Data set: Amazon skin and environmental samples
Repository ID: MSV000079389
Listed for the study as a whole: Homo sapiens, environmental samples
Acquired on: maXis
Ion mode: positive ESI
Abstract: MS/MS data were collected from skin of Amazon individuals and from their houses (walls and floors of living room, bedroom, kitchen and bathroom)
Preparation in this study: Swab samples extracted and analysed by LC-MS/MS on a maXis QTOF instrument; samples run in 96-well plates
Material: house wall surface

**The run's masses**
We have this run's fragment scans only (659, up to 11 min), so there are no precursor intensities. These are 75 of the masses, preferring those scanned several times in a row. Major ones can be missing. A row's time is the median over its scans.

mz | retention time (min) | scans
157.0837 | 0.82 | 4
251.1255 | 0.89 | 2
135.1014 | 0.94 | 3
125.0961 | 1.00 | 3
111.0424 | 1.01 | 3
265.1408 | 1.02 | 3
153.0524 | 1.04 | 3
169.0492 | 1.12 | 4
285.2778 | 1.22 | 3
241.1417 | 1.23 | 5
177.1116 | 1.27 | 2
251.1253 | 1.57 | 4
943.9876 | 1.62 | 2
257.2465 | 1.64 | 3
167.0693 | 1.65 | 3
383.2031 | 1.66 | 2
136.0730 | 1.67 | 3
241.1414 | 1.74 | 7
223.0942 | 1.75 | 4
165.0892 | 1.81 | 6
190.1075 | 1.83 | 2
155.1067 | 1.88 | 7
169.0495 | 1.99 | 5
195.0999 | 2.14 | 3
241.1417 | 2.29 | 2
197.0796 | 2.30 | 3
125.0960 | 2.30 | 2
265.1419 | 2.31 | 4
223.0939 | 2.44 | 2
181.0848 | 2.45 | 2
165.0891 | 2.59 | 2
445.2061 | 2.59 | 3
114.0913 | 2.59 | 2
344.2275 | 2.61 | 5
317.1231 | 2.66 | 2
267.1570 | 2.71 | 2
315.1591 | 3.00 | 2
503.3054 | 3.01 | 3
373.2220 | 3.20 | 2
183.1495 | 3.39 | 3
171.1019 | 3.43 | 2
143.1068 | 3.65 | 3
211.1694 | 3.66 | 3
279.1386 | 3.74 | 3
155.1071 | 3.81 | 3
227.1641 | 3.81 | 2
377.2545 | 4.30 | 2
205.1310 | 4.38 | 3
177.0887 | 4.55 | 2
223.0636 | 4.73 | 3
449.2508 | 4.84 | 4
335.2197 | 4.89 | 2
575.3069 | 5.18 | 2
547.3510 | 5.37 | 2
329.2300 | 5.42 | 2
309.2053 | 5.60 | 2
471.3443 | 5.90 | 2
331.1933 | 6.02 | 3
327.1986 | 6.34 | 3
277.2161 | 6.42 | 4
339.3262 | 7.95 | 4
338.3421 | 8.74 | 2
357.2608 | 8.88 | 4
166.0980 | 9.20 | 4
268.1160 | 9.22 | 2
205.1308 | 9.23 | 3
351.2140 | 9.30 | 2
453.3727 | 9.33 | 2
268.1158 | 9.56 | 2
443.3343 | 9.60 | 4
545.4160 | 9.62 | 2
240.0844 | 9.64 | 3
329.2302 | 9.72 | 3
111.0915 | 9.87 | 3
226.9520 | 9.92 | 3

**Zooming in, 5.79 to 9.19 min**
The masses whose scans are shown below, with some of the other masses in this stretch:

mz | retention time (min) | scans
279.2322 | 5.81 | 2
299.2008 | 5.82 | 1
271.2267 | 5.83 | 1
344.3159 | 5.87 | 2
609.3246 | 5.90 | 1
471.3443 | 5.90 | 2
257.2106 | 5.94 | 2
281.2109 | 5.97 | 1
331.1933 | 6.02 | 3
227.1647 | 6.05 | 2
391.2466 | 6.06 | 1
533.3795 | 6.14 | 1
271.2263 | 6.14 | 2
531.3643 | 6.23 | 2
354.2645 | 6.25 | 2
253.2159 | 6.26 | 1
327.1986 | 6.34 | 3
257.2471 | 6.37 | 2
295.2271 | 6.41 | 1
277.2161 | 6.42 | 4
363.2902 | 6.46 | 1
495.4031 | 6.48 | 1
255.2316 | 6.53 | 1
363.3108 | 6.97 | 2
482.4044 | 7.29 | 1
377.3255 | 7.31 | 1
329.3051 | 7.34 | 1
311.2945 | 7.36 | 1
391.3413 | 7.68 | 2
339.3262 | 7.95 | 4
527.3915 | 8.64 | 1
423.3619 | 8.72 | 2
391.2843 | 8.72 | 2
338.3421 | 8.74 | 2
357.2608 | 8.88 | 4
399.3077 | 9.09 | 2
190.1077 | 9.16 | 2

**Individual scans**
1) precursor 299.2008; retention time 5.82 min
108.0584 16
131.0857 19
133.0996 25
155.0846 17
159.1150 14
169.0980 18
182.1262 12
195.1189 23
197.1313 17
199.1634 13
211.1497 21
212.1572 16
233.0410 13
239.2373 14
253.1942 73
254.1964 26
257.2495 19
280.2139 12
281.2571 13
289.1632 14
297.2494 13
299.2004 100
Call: Losses from the precursor: CH2O2 to 253.1942. Assigned product ions: 253.1942 C19H25+, 131.0857 C10H11+. The ion is C20H27O2+.

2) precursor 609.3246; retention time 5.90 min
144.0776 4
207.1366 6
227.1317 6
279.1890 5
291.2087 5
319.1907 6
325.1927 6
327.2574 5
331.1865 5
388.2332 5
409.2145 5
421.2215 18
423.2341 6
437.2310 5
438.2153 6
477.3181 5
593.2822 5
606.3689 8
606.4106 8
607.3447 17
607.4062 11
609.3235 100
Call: Best ion formula, uncertain: C30H50NaO11+. Another ion of the same compound would help confirm this.

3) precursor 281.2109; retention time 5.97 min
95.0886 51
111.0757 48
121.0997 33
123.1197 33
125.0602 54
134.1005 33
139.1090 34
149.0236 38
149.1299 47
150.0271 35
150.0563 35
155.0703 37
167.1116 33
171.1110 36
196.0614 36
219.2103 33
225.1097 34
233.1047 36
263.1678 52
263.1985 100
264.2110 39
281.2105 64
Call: The ion is C17H29O3+. Much of the strong signal is not assigned to this ion.

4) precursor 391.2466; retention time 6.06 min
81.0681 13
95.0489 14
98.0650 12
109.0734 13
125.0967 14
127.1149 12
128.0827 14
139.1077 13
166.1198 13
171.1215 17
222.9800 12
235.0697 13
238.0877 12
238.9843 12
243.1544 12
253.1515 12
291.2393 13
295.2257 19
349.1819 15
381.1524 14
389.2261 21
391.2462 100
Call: Best ion formula, uncertain: C21H36NaO5+. Another ion of the same compound would help confirm this. Much of the strong signal is not assigned to this ion.

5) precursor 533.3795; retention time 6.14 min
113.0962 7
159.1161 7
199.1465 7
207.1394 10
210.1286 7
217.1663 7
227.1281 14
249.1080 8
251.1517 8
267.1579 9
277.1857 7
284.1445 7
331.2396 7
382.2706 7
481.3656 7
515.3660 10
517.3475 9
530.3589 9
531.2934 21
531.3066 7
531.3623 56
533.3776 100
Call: Losses from the precursor: H2O to 515.3660. Low-mass fragments fit 159.1161 C12H15+. No confident formula. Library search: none.

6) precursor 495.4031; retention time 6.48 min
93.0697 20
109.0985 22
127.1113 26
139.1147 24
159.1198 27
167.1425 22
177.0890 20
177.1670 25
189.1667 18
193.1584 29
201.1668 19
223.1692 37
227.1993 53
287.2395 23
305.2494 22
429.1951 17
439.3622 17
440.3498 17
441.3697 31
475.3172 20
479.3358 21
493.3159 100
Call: Losses from the precursor: 3 H2O to 441.3697. Low-mass fragments fit 93.0697 C7H9+. No confident formula. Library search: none.

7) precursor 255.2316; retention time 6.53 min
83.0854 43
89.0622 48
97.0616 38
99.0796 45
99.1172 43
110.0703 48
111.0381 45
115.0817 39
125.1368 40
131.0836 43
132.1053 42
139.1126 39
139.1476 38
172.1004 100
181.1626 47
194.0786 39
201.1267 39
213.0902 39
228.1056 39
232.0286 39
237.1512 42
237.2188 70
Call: Assigned ions: 139.1476 C10H19+, 139.1126 C9H15O+, 99.1172 C7H15+, 99.0796 C6H11O+, 83.0854 C6H11+. Best ion formula, uncertain: C16H31O2+. Much of the strong signal is not assigned to this ion.

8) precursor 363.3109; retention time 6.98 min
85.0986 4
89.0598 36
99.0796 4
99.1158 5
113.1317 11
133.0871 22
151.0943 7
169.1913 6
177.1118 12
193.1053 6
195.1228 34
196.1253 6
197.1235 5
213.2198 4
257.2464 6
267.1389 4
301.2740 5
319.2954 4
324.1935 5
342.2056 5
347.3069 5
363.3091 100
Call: [M+H]+ of C20H42O5; a weak lead is 3,6,9,12-Tetraoxatetracosan-1-ol, CCCCCCCCCCCCOCCOCCOCCOCCO or something close to it.
Candidates for C20H42O5 [M+H]+, with the chance of each:
- 3,6,9,12-Tetraoxatetracosan-1-ol, CCCCCCCCCCCCOCCOCCOCCOCCO, p=0.38
- something else, p=0.62

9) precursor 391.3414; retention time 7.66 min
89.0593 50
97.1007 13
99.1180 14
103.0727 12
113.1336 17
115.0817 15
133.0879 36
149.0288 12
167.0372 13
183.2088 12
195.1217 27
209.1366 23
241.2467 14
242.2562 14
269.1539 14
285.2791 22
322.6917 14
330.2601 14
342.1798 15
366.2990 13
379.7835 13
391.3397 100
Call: Best ion formula, uncertain: C22H47O5+. A better scan would help confirm this. Much of the strong signal is not assigned to this ion.

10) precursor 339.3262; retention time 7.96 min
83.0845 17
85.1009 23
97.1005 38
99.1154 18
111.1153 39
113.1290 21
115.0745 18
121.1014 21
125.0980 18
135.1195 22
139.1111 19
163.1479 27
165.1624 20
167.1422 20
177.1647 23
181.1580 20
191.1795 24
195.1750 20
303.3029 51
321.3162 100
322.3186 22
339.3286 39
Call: Losses from the precursor: H2O to 321.3162. Peaks explained: 321.3162 C22H41O+, 303.3029 C22H39+, 163.1479 C12H19+, 97.1005 C7H13+. Tentatively the lipid FA 22:1 (C22H42O2, [M+H]+).

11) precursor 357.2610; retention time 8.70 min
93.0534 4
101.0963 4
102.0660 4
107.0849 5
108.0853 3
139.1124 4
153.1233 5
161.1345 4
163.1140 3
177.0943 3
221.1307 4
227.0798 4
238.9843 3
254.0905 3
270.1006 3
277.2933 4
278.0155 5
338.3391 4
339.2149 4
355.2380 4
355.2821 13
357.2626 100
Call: Losses from the precursor: HPO3 to 277.2933. Low-mass fragments fit 139.1124 C9H15O+, 107.0849 C8H11+. No confident formula. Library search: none.

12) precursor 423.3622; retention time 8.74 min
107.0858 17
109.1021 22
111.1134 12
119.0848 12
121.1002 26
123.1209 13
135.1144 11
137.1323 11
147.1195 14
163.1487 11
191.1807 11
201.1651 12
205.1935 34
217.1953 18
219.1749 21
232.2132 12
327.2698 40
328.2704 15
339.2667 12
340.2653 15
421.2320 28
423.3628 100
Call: Best ion formula, uncertain: C30H47O+.

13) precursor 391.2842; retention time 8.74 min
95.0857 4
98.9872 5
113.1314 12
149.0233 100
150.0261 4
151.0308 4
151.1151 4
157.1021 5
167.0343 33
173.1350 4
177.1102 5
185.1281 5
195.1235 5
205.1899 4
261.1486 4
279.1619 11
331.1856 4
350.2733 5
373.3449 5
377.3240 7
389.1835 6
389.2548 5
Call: Peaks explained: 167.0343 C8H7O4+, 157.1021 C12H13+, 149.0233 C8H5O3+, 95.0857 C7H11+. Ion C24H39O4+, likely [M+H]+ of C24H38O4; structure open. Likely class: Benzene and substituted derivatives.
Candidates for C24H38O4 [M+H]+, with the chance of each:
- Dioctyl Phthalate, CCCCCCCCOC(=O)c1ccccc1C(=O)OCCCCCCCC, p=0.05
- CCCCCCC(C)OC(=O)c1ccccc1C(=O)OC(C)CCCCCC, p=0.05
- bis(6-methylheptan-2-yl) benzene-1,2-dicarboxylate, CC(C)CCCC(C)OC(=O)c1ccccc1C(=O)OC(C)CCCC(C)C, p=0.04
- something else, p=0.86

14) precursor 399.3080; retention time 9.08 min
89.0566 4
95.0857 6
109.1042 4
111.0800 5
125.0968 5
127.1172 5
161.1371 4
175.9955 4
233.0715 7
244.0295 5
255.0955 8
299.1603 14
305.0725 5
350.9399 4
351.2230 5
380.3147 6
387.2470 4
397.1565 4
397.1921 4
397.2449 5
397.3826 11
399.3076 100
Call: Low-mass fragments fit 125.0968 C8H13O+, 95.0857 C7H11+. No confident formula. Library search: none.

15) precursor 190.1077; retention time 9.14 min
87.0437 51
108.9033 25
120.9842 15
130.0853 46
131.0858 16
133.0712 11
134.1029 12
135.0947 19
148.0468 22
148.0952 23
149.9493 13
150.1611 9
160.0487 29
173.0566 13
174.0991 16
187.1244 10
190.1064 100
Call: Losses from the precursor: C2H4O2 to 130.0853. Fragment formulas: 130.0853 C6H12NO2+, 87.0437 C4H7O2+. Best ion formula, uncertain: C8H16NO4+.

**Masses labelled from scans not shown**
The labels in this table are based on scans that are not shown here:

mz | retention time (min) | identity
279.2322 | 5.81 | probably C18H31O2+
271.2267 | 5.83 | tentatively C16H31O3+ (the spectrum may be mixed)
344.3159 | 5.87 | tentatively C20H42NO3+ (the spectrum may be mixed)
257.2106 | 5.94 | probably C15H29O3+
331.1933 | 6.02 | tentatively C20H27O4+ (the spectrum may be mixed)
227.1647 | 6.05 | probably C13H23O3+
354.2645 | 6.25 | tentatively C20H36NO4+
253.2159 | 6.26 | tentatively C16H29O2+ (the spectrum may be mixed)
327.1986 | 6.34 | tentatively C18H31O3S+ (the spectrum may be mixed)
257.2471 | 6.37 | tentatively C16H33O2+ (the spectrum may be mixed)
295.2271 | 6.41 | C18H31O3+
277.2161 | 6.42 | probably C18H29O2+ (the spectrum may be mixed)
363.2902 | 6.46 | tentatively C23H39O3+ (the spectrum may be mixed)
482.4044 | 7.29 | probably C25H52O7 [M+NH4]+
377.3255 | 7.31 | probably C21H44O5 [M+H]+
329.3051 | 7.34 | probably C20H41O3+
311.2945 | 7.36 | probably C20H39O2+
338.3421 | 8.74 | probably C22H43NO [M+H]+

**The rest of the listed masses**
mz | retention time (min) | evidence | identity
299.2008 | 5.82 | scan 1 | probably C20H27O2+
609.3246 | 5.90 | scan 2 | tentatively C30H50NaO11+
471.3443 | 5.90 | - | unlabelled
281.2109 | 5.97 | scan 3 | probably C17H29O3+ (the spectrum may be mixed)
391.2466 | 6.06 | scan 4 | tentatively C21H36NaO5+ (the spectrum may be mixed)
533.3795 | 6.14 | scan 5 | unlabelled
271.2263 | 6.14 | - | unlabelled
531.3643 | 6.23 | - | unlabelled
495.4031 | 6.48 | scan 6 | unlabelled
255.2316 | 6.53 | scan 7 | tentatively C16H31O2+ (the spectrum may be mixed)
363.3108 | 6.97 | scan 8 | tentatively 3,6,9,12-Tetraoxatetracosan-1-ol or an isomer, C20H42O5 [M+H]+, usually a lab contaminant
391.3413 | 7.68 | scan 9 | tentatively C22H47O5+ (the spectrum may be mixed)
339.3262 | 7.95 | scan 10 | tentatively FA 22:1, C22H42O2 [M+H]+
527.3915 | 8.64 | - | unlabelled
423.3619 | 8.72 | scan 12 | tentatively C30H47O+
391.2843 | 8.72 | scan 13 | probably C24H38O4 [M+H]+
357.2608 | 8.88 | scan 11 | unlabelled
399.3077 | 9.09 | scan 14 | unlabelled
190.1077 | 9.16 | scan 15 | tentatively C8H16NO4+